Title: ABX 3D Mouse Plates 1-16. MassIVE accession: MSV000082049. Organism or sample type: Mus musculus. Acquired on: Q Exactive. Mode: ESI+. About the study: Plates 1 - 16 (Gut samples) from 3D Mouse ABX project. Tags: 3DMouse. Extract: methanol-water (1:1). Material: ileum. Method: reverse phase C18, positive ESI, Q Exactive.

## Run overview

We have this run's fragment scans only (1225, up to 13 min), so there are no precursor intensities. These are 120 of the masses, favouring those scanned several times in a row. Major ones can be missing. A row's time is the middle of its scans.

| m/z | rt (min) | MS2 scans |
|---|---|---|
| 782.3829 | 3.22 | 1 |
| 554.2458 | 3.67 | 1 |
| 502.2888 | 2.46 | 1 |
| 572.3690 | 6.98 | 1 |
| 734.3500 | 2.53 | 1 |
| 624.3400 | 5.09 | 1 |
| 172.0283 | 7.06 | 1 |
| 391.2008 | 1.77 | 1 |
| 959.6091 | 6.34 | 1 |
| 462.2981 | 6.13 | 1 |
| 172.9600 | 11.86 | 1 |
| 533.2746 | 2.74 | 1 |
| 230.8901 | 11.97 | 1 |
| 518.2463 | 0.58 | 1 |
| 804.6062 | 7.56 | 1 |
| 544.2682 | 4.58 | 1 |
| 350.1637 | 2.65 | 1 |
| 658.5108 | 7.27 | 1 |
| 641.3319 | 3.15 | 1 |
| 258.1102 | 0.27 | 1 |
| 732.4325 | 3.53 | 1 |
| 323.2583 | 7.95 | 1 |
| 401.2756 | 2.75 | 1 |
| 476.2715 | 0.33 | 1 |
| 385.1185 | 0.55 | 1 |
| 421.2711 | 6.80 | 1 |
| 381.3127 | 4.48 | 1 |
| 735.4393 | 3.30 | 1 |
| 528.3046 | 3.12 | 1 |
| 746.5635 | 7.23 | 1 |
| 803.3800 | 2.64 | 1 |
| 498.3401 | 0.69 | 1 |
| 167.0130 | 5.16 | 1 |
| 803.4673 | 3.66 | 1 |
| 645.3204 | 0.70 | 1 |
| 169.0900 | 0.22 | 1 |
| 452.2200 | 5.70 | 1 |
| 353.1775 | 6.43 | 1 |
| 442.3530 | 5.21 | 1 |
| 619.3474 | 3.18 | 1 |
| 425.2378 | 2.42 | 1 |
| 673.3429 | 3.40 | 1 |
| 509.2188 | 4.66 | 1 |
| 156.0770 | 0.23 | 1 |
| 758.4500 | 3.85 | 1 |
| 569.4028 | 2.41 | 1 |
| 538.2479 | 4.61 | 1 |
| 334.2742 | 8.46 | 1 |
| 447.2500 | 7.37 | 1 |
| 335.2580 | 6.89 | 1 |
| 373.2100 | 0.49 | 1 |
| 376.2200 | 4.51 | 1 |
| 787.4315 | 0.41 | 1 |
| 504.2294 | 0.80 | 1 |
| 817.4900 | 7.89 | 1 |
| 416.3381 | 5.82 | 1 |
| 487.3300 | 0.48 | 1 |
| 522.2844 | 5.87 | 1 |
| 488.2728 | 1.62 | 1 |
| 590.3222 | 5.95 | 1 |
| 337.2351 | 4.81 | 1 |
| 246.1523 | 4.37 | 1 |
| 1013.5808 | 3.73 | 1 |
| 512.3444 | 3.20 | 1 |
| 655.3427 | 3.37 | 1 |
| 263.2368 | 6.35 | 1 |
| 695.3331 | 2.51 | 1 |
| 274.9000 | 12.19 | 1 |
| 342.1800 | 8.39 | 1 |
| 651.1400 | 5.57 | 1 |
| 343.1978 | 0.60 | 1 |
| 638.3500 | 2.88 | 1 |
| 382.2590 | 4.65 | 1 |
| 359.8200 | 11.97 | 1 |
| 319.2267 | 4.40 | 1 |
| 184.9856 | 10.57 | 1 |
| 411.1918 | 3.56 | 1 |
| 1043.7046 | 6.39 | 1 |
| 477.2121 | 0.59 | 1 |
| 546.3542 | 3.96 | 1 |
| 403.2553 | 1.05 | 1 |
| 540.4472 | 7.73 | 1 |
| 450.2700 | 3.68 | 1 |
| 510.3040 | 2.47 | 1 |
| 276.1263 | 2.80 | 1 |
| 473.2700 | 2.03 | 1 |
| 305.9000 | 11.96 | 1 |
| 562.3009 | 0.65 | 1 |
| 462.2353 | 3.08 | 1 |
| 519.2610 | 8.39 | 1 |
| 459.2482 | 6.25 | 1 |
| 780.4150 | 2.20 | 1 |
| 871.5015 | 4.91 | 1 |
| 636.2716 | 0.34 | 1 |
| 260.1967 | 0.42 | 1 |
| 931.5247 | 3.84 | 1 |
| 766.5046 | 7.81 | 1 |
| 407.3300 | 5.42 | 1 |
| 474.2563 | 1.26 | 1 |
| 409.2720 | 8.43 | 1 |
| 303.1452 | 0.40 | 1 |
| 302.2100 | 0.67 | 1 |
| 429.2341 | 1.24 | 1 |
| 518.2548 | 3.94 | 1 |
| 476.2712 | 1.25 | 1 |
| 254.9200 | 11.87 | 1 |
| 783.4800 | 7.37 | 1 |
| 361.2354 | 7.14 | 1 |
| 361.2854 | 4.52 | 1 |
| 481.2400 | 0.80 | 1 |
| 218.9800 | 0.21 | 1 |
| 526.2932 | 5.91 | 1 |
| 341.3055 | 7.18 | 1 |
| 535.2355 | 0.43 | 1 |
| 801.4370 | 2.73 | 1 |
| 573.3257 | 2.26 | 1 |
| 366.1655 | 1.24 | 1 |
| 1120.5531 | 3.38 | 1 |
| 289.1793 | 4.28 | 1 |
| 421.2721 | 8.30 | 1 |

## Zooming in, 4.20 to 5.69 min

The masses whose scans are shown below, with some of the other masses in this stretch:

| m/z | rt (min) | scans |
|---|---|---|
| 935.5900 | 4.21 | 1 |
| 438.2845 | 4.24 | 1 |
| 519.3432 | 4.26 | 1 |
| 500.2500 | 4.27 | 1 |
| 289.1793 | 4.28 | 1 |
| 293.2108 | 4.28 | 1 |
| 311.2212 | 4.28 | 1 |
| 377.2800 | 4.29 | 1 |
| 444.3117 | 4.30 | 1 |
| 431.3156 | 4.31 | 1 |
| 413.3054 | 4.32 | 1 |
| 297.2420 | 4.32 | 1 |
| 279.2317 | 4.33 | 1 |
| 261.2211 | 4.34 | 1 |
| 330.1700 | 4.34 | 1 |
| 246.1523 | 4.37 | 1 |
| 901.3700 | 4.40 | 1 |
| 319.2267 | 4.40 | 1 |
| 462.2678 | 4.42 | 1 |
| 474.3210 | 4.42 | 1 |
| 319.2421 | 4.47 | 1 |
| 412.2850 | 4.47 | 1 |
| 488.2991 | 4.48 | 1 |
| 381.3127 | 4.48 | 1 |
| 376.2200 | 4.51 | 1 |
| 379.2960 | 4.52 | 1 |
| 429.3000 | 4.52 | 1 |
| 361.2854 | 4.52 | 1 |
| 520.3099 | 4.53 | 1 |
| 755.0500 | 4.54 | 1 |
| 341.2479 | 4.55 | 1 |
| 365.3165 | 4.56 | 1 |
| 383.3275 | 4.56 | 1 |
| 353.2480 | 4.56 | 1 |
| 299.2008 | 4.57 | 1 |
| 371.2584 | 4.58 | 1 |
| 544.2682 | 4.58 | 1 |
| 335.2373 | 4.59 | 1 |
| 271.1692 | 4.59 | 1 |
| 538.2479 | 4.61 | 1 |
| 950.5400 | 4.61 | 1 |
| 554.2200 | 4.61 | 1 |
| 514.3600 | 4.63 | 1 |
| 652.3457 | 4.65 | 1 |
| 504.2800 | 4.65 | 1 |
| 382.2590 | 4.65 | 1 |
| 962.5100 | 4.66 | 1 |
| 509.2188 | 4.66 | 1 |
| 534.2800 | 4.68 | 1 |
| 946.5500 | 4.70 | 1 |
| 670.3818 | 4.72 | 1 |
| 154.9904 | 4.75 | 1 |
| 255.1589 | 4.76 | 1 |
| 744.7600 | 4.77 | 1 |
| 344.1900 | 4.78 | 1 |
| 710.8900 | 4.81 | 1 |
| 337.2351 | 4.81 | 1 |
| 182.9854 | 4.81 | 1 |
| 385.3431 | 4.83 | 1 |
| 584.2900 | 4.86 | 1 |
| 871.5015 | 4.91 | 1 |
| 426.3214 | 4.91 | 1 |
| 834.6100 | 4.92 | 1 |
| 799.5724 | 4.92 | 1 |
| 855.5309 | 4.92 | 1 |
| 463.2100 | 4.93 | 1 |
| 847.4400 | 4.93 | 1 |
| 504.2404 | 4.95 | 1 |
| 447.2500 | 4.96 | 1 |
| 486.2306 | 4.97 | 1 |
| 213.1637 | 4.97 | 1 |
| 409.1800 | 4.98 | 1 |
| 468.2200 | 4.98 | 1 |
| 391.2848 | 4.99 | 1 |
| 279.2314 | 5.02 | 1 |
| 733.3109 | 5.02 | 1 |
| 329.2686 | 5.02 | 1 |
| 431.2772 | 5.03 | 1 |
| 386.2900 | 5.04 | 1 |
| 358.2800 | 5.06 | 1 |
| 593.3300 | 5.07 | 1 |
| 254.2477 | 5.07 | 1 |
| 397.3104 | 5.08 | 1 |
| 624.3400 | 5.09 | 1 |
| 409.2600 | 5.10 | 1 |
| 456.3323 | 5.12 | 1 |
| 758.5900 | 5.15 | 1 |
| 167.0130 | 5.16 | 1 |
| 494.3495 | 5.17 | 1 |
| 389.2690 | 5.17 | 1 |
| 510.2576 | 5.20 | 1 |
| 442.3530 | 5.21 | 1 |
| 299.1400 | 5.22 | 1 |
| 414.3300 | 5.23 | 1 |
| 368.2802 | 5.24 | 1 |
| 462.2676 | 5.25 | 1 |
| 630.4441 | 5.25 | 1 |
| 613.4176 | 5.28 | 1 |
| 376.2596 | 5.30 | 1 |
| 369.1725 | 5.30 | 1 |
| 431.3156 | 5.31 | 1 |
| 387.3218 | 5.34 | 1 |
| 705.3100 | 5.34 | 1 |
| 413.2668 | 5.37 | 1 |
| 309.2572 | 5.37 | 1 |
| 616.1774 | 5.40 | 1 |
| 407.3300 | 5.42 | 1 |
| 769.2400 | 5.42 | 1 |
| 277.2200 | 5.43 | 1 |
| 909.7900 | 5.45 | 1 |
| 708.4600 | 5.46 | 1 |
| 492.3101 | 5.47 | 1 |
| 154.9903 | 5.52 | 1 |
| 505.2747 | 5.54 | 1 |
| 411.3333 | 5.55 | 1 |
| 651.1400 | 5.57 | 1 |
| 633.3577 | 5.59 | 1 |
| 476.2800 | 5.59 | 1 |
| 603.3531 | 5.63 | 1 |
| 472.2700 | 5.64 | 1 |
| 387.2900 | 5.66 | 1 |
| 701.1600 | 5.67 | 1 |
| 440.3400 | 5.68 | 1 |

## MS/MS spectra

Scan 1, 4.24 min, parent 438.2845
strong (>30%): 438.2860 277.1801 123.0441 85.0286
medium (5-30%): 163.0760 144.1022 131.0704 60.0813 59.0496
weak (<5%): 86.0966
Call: Assigned product ions: 277.1801 C17H25O3+, 123.0441 C7H7O2+, 85.0286 C4H5O2+. CAR 17:4;O2, C24H39NO6, [M+H]+; acylcarnitine by its class-specific fragments.

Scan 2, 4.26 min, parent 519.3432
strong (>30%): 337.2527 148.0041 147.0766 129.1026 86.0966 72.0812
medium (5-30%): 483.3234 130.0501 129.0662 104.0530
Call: Neutral losses: 2 H2O to 483.3234. Peaks explained: 337.2527 C24H33O+, 147.0766 C5H11N2O3+. Tentatively Gln-CA, CC(CCC(=O)NC(CCC(N)=O)C(=O)O)C1CCC2C3C(O)CC4CC(O)CCC4(C)C3CC(O)C12C or a related isomer (C29H48N2O7, [M+H-H2O]+).

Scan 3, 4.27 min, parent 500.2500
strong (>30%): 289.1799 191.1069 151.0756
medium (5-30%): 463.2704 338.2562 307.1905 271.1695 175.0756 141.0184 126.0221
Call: Assigned ions: 289.1799 C18H25O3+, 191.1069 C12H15O2+, 151.0756 C9H11O2+. Ion C24H38NO10+, likely [M+NH4]+ of C24H34O10; structure open.

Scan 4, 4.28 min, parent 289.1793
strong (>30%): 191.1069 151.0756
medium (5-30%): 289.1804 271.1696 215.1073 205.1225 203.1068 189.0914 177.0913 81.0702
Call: Fragments: 191.1069 C12H15O2+, 177.0913 C11H13O2+, 151.0756 C9H11O2+. The ion is C18H25O3+.

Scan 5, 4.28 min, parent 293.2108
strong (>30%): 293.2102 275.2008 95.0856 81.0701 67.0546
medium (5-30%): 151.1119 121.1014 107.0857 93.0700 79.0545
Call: Fragments: 275.2008 C18H27O2+, 121.1014 C9H13+, 95.0856 C7H11+, 93.0700 C7H9+, 81.0701 C6H9+, 67.0546 C5H7+. The ion is C18H29O3+. Class: Fatty Acyls.

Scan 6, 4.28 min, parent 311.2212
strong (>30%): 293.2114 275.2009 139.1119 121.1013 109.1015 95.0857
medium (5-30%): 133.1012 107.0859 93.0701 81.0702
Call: The ion is C18H31O4+.

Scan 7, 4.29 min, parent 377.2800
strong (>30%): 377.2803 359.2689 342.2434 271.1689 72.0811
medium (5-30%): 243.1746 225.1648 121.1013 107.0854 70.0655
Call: Fragment formulas: 359.2689 C22H35N2O2+, 342.2434 C22H32NO2+, 72.0811 C4H10N+. Ion C22H37N2O3+, likely [M+H]+ of C22H36N2O3; structure open.

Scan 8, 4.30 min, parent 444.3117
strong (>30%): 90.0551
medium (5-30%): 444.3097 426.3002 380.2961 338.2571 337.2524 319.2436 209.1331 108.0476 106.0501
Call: Assigned ions: 380.2961 C26H38NO+, 337.2524 C24H33O+, 319.2436 C24H31+, 90.0551 C3H8NO2+. The ion is C27H42NO4+.

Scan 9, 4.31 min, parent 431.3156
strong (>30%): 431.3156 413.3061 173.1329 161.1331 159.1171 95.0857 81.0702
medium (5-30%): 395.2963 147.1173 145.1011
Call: Fragment formulas: 413.3061 C27H41O3+, 159.1171 C12H15+, 95.0857 C7H11+. The ion is best explained as C27H43O4+.

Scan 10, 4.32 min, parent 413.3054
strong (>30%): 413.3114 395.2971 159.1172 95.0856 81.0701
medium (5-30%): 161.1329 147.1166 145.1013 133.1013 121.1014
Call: Small ions: 161.1329 C12H17+, 159.1172 C12H15+, 147.1166 C11H15+, 95.0856 C7H11+, 81.0701 C6H9+.

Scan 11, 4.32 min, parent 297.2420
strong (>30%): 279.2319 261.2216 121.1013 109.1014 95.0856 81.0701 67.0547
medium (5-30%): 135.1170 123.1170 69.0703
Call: Fragment formulas: 279.2319 C18H31O2+, 109.1014 C8H13+, 95.0856 C7H11+, 81.0701 C6H9+. The ion is C18H33O3+.

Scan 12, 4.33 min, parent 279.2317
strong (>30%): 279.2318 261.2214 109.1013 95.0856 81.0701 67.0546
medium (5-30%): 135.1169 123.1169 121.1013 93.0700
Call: Fragment formulas: 261.2214 C18H29O+, 121.1013 C9H13+, 109.1013 C8H13+, 95.0856 C7H11+, 81.0701 C6H9+, 67.0546 C5H7+. The ion is C18H31O2+. Class: Fatty Acyls.

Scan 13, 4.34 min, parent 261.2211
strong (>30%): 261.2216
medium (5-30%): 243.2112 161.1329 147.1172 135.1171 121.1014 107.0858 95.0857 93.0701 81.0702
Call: Assigned ions: 243.2112 C18H27+, 135.1171 C10H15+, 121.1014 C9H13+, 107.0858 C8H11+, 95.0857 C7H11+, 93.0701 C7H9+. The ion is C18H29O+.

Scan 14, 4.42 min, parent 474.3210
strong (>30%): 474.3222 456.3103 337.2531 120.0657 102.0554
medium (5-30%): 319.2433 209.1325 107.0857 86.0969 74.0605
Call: Fragments: 456.3103 C28H42NO4+, 337.2531 C24H33O+, 120.0657 C4H10NO3+, 102.0554 C4H8NO2+. The ion is C28H44NO5+.

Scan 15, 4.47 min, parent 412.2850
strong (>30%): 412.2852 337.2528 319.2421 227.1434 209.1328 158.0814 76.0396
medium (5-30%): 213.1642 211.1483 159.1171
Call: Assigned ions: 337.2528 C24H33O+, 319.2421 C24H31+, 227.1434 C16H19O+, 209.1328 C16H17+, 158.0814 C7H12NO3+, 76.0396 C2H6NO2+. The ion is C26H38NO3+.

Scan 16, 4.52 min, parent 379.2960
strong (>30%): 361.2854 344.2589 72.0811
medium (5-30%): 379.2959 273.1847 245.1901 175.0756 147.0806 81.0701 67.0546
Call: Peaks explained: 361.2854 C22H37N2O2+, 344.2589 C22H34NO2+, 72.0811 C4H10N+. The ion is C22H39N2O3+.

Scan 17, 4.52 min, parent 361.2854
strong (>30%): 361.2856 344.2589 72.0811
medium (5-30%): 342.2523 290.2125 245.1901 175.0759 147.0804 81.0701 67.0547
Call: Fragments: 344.2589 C22H34NO2+, 245.1901 C17H25O+, 147.0804 C10H11O+, 81.0701 C6H9+, 72.0811 C4H10N+, 67.0547 C5H7+. The ion is C22H37N2O2+.

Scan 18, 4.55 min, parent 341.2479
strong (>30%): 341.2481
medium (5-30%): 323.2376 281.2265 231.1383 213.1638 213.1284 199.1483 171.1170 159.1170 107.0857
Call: Assigned product ions: 323.2376 C23H31O+, 281.2265 C21H29+, 231.1383 C15H19O2+, 213.1638 C16H21+, 171.1170 C13H15+, 159.1170 C12H15+. The ion is C23H33O2+. Class: Steroids and steroid derivatives.

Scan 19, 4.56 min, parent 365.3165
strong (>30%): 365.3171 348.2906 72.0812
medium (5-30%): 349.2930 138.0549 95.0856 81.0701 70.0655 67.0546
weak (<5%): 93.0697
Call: Fragment formulas: 348.2906 C22H38NO2+, 72.0812 C4H10N+, 70.0655 C4H8N+. The ion is C22H41N2O2+.

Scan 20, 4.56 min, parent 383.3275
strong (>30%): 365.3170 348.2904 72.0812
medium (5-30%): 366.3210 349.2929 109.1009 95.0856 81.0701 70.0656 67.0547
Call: Fragment formulas: 365.3170 C22H41N2O2+, 348.2904 C22H38NO2+, 81.0701 C6H9+, 72.0812 C4H10N+, 70.0656 C4H8N+, 67.0547 C5H7+. Ion C22H43N2O3+, likely [M+H]+ of C22H42N2O3; structure open.

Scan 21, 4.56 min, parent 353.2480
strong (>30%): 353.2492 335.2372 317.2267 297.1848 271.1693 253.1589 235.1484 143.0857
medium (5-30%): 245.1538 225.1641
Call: Assigned product ions: 335.2372 C24H31O+, 271.1693 C18H23O2+, 253.1589 C18H21O+, 235.1484 C18H19+. The ion is C24H33O2+.

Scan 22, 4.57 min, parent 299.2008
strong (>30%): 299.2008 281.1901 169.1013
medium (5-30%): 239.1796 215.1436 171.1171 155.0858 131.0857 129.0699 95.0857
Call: Peaks explained: 281.1901 C20H25O+, 169.1013 C13H13+. The ion is C20H27O2+.

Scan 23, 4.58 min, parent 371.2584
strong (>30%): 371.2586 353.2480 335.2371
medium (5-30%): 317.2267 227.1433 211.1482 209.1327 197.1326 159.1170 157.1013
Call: Fragment formulas: 353.2480 C24H33O2+, 335.2371 C24H31O+, 317.2267 C24H29+. The ion is C24H35O3+. Class: Steroids and steroid derivatives.

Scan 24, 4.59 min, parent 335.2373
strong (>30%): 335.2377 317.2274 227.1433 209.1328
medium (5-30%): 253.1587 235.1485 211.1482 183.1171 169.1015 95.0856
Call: Fragments: 317.2274 C24H29+, 209.1328 C16H17+. Ion formula probably C24H31O+. Possibly formed in the source.

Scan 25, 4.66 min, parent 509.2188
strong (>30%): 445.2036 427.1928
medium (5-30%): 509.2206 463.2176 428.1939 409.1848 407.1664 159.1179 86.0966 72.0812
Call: Neutral losses: CH2O2 + H2O to 445.2036. Small ions: 86.0966 C5H12N+, 72.0812 C4H10N+. Often a marker: 86.0966 (leucine or isoleucine immonium); isomers are possible.

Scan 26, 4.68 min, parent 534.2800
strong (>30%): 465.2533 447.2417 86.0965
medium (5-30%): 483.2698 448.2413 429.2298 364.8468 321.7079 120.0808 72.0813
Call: Small ions: 120.0808 C8H10N+, 86.0965 C5H12N+, 72.0813 C4H10N+. Often a marker: 86.0965 (leucine or isoleucine immonium); isomers are possible.

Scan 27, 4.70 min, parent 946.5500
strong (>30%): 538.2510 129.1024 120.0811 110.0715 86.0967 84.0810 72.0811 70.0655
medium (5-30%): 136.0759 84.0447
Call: Small ions: 120.0811 C8H10N+, 86.0967 C5H12N+, 84.0810 C5H10N+, 72.0811 C4H10N+, 70.0655 C4H8N+. Often a marker: 120.0811 (phenylalanine immonium), 86.0967 (leucine or isoleucine immonium), 84.0810 (lysine or pipecolate immonium); isomers are possible.

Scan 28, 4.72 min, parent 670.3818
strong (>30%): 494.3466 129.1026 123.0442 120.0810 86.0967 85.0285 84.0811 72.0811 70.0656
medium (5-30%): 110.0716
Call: Ion C34H56NO12+, likely [M+H]+ of C34H55NO12; structure open. This scan alone may not settle the call.
Candidates for C34H55NO12 [M+H]+, with the chance of each:
  C[N+](C)(C)CC(CC(=O)[O-])OC(=O)CCCCCCCCCCCCCCc1cc(O)cc(OC2OC(C(=O)O)C(O)C(O)C2O)c1 (in silico): 16%
  other: 84%

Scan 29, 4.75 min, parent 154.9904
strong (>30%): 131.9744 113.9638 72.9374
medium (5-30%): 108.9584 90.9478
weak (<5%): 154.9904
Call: Likely inorganic or metal-containing ion.

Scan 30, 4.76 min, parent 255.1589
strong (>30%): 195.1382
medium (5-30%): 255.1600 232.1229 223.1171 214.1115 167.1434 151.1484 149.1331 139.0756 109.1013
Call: Neutral losses: C2H4O2 to 195.1382, C6H10O4 to 109.1013. Ion C14H23O4+, likely [M+H]+ of C14H22O4; structure open.

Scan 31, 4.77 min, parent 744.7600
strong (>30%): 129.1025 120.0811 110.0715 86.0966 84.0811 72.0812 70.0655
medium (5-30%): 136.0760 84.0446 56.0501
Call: Small ions: 120.0811 C8H10N+, 86.0966 C5H12N+, 72.0812 C4H10N+, 70.0655 C4H8N+. Often a marker: 120.0811 (phenylalanine immonium), 86.0966 (leucine or isoleucine immonium), 70.0655 (proline immonium); isomers are possible. Formula candidates: C50H98NO2+ 0.84.

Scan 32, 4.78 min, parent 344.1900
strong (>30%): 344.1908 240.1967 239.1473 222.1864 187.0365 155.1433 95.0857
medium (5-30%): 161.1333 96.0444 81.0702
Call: Ion formula probably C17H30NO4S+. This scan alone may not settle the call.

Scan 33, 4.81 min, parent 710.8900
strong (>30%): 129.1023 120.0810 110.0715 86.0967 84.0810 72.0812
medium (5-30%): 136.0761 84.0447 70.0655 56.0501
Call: Small ions: 120.0810 C8H10N+, 110.0715 C5H8N3+, 86.0967 C5H12N+, 84.0810 C5H10N+, 72.0812 C4H10N+. Often a marker: 120.0810 (phenylalanine immonium), 110.0715 (histidine immonium), 86.0967 (leucine or isoleucine immonium); isomers are possible.

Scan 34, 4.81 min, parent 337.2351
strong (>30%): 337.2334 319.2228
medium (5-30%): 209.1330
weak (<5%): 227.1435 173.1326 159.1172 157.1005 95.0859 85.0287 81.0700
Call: Small ions: 95.0859 C7H11+, 85.0287 C4H5O2+, 81.0700 C6H9+.

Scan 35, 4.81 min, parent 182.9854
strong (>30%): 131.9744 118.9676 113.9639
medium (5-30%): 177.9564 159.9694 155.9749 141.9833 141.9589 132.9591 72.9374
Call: Likely inorganic or metal-containing ion.

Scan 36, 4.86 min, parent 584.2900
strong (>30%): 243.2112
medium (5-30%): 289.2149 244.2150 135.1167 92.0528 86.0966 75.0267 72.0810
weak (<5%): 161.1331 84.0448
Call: Small ions: 135.1167 C10H15+, 86.0966 C5H12N+, 72.0810 C4H10N+. Often a marker: 86.0966 (leucine or isoleucine immonium); isomers are possible.

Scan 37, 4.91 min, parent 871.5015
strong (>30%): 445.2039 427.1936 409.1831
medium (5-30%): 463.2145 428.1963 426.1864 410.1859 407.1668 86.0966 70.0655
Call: Small ions: 86.0966 C5H12N+, 70.0655 C4H8N+. Often a marker: 86.0966 (leucine or isoleucine immonium); isomers are possible.

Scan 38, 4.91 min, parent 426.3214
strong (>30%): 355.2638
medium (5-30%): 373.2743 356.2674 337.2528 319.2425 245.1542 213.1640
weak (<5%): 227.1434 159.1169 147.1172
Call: Assigned product ions: 373.2743 C24H37O3+, 355.2638 C24H35O2+. Level 2: cholic acid | C24H40O5 | [M+NH4]+ | CC(CCC(=O)O)C1CCC2C3C(O)CC4CC(O)CCC4(C)C3CC(O)C12C

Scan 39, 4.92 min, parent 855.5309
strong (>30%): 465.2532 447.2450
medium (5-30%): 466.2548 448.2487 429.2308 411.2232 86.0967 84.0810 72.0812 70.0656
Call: Small ions: 86.0967 C5H12N+, 84.0810 C5H10N+, 72.0812 C4H10N+, 70.0656 C4H8N+. Often a marker: 86.0967 (leucine or isoleucine immonium), 70.0656 (proline immonium); isomers are possible.

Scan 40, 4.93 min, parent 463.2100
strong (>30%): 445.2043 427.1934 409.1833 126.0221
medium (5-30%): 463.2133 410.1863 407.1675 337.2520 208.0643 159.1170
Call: Small ions: 159.1170 C12H15+.

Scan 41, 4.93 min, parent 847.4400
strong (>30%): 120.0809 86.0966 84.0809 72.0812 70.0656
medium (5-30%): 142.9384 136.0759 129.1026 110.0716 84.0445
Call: Small ions: 120.0809 C8H10N+, 86.0966 C5H12N+, 84.0809 C5H10N+, 72.0812 C4H10N+, 70.0656 C4H8N+. Often a marker: 120.0809 (phenylalanine immonium), 86.0966 (leucine or isoleucine immonium), 84.0809 (lysine or pipecolate immonium); isomers are possible.

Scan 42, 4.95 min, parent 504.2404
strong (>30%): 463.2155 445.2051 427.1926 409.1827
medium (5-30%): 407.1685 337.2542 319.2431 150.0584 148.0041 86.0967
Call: Small ions: 86.0967 C5H12N+. Often a marker: 86.0967 (leucine or isoleucine immonium); isomers are possible.

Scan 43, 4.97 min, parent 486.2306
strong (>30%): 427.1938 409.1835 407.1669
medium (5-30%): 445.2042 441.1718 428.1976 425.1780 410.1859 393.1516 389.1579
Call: Formula candidates: C27H36NO5S+ 0.36.

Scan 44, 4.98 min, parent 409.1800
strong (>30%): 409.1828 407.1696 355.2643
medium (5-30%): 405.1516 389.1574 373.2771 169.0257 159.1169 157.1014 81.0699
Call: Small ions: 159.1169 C12H15+, 157.1014 C12H13+, 81.0699 C6H9+.

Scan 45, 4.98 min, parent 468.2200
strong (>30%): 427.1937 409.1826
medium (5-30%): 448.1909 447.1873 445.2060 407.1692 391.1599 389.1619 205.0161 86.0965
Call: Small ions: 86.0965 C5H12N+. Formula candidates: C27H34NO4S+ 0.38; C21H35NNaO9+ 0.24.

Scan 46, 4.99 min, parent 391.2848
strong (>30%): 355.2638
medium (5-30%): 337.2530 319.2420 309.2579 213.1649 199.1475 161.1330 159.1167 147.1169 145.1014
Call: Elutes with scan 38, and together they fit one molecule, C24H40O5, as [M+NH4]+ there and [M+H-H2O]+ here. So this ion is probably C24H39O4+.

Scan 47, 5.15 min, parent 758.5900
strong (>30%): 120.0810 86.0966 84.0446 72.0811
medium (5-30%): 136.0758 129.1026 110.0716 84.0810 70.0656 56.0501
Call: Small ions: 120.0810 C8H10N+, 86.0966 C5H12N+, 84.0446 C4H6NO+, 72.0811 C4H10N+, 70.0656 C4H8N+. Often a marker: 120.0810 (phenylalanine immonium), 86.0966 (leucine or isoleucine immonium), 84.0446 (glutamate or glutamine fragment); isomers are possible. Formula candidates: C41H80N3O9+ 0.13.

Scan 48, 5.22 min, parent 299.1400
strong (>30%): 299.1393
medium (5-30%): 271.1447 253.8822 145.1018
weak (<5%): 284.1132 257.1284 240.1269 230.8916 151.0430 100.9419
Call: Neutral losses: CO to 271.1447. Ion formula probably C17H19N2O3+. This scan alone may not settle the call.

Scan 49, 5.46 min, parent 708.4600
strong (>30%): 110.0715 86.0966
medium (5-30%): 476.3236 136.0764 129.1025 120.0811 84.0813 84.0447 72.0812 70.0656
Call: Small ions: 120.0811 C8H10N+, 110.0715 C5H8N3+, 86.0966 C5H12N+, 72.0812 C4H10N+, 70.0656 C4H8N+. Often a marker: 120.0811 (phenylalanine immonium), 110.0715 (histidine immonium), 86.0966 (leucine or isoleucine immonium); isomers are possible.

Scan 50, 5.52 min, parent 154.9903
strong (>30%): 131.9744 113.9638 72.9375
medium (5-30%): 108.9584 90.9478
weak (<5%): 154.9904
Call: Likely inorganic or metal-containing ion.

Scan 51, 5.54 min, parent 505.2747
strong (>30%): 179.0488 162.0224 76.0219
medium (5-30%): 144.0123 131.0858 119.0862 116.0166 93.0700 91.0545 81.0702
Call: Assigned ions: 162.0224 C5H8NO3S+, 119.0862 C9H11+, 116.0166 C4H6NOS+, 76.0219 C2H6NS+. Ion formula probably C27H41N2O5S+.

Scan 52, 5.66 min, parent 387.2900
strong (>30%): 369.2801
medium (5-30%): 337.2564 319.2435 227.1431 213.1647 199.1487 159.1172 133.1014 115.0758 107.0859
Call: Assigned product ions: 369.2801 C25H37O2+, 213.1647 C16H21+, 199.1487 C15H19+, 115.0758 C6H11O2+. [M+H-2H2O]+ of C25H42O5: Cholic Acid, Methyl Ester, COC(=O)CCC(C)C1CCC2C3C(O)CC4CC(O)CCC4(C)C3CC(O)C12C. Class: Steroids and steroid derivatives.
Candidates for C25H42O5 [M+H-2H2O]+, with the chance of each:
  Cholic Acid, Methyl Ester, COC(=O)CCC(C)C1CCC2C3C(O)CC4CC(O)CCC4(C)C3CC(O)C12C: 91%
  other: 9%

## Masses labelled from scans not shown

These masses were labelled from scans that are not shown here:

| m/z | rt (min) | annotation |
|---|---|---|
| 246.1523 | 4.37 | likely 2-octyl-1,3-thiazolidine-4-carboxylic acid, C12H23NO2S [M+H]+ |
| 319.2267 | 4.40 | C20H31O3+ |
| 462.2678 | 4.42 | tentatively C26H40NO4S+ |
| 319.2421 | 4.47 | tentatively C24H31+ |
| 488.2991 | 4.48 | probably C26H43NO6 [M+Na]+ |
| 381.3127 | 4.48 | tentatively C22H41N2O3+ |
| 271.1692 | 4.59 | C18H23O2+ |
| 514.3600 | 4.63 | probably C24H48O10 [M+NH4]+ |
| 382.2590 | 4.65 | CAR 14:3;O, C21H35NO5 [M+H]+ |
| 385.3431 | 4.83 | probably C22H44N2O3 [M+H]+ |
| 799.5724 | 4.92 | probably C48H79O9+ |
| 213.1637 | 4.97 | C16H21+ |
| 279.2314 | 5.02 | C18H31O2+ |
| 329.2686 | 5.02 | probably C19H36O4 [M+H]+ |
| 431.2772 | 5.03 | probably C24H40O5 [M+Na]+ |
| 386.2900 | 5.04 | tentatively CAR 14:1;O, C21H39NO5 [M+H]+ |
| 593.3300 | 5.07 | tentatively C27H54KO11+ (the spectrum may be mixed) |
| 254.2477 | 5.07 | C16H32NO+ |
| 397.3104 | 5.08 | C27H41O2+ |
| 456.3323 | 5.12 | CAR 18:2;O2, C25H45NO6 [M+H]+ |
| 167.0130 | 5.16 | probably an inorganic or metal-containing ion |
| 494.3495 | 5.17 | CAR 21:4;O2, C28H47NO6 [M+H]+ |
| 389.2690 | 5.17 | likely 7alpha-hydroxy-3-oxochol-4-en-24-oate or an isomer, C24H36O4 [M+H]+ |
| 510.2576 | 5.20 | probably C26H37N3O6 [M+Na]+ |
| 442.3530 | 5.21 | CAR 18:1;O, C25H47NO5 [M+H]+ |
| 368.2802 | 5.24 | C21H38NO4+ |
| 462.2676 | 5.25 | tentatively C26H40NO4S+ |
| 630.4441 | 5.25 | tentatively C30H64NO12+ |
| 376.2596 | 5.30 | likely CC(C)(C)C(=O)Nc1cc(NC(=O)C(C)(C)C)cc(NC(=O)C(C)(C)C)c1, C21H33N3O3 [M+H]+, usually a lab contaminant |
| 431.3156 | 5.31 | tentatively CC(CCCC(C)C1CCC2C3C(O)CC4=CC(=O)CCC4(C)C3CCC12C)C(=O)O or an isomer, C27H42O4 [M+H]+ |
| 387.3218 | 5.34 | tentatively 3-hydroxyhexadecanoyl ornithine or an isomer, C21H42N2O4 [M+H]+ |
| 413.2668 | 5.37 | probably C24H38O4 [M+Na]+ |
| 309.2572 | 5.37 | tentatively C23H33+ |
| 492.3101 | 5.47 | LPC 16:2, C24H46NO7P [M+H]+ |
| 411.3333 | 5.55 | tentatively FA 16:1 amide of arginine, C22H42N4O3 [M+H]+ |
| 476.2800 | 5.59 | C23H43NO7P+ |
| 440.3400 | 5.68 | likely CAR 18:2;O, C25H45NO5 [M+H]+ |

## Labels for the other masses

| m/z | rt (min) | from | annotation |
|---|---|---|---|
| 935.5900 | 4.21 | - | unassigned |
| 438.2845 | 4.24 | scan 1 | CAR 17:4;O2, C24H39NO6 [M+H]+ |
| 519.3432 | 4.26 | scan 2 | tentatively Gln-CA or an isomer, C29H48N2O7 [M+H-H2O]+ |
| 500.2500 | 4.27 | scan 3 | probably C24H34O10 [M+NH4]+ |
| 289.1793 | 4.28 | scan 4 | C18H25O3+ |
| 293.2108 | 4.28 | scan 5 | C18H29O3+ |
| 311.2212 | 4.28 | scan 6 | C18H31O4+ |
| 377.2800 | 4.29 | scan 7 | probably C22H36N2O3 [M+H]+ |
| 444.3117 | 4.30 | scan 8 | C27H42NO4+ |
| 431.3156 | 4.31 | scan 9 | C27H43O4+ |
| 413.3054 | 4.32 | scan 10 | unassigned |
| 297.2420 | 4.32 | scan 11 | C18H33O3+ |
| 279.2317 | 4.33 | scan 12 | C18H31O2+ |
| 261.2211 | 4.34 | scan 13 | C18H29O+ |
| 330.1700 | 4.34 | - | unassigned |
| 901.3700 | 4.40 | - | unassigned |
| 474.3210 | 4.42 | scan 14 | C28H44NO5+ |
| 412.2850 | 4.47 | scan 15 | C26H38NO3+ |
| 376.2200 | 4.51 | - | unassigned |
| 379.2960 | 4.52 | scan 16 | C22H39N2O3+ |
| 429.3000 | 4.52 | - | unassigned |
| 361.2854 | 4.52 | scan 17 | C22H37N2O2+ |
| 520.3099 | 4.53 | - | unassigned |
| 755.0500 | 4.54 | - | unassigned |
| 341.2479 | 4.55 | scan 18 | C23H33O2+ |
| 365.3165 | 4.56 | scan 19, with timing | probably [M+H-H2O]+ of the molecule that gives 383.3275 (C22H42N2O3) |
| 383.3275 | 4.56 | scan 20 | probably C22H42N2O3 [M+H]+ |
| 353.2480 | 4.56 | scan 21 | C24H33O2+ |
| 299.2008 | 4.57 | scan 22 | C20H27O2+ |
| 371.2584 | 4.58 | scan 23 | C24H35O3+ |
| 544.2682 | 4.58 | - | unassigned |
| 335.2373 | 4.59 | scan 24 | tentatively C24H31O+ |
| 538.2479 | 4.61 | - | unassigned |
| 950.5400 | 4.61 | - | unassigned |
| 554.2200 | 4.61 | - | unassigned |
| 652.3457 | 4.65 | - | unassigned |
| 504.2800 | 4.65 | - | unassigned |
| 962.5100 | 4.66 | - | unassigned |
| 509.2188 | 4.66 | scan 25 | unassigned |
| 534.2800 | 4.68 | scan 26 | unassigned |
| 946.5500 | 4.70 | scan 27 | unassigned |
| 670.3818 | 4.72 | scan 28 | probably C34H55NO12 [M+H]+ |
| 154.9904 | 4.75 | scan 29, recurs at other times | probably an inorganic or metal-containing ion (perhaps background, or a peak's tail) |
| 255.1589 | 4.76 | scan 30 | probably C14H22O4 [M+H]+ |
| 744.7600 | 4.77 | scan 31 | unassigned |
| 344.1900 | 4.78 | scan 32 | tentatively C17H30NO4S+ |
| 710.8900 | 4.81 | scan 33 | unassigned |
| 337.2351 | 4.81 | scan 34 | unassigned |
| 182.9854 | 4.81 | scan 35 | probably an inorganic or metal-containing ion |
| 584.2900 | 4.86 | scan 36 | unassigned |
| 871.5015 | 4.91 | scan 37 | unassigned |
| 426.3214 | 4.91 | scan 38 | putatively cholic acid, C24H40O5 [M+NH4]+ |
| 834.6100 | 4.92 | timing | probably [2M+NH4]+ of the molecule that gives 426.3214 (putatively cholic acid) |
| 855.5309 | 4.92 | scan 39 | unassigned |
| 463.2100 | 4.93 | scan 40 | unassigned |
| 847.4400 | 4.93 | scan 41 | unassigned |
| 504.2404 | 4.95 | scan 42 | unassigned |
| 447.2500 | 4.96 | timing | probably [M+K]+ of the molecule that gives 426.3214 (putatively cholic acid) |
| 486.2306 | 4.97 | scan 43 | unassigned |
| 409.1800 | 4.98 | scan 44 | unassigned |
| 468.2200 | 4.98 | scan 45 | unassigned |
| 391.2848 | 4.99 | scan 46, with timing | probably [M+H-H2O]+ of the molecule that gives 426.3214 (putatively cholic acid) |
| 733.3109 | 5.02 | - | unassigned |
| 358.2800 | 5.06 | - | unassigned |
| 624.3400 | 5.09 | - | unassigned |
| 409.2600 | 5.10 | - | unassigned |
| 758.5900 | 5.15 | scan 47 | unassigned |
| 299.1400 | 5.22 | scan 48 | tentatively C17H19N2O3+ |
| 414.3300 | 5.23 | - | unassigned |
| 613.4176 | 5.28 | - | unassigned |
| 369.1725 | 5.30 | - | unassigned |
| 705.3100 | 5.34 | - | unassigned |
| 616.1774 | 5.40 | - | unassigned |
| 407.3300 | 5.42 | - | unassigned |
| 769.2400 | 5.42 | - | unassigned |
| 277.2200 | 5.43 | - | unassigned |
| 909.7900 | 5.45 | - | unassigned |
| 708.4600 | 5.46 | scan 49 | unassigned |
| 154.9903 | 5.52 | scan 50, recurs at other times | probably an inorganic or metal-containing ion (perhaps background, or a peak's tail) |
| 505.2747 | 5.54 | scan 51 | tentatively C27H41N2O5S+ |
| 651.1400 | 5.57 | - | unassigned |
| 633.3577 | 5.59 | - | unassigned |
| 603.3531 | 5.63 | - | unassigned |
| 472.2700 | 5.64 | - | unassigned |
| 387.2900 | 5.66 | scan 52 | Cholic Acid, Methyl Ester, C25H42O5 [M+H-2H2O]+ |
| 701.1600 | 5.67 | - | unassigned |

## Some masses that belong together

- At 4.56 min, 2 masses probably come from one molecule, C22H42N2O3: 383.3275 [M+H]+ and 365.3165 [M+H-H2O]+.
- At 4.91 min, 4 masses probably come from one molecule, putatively cholic acid (C24H40O5): 426.3214 [M+NH4]+, 447.2500 [M+K]+, 391.2848 [M+H-H2O]+ and 834.6100 [2M+NH4]+.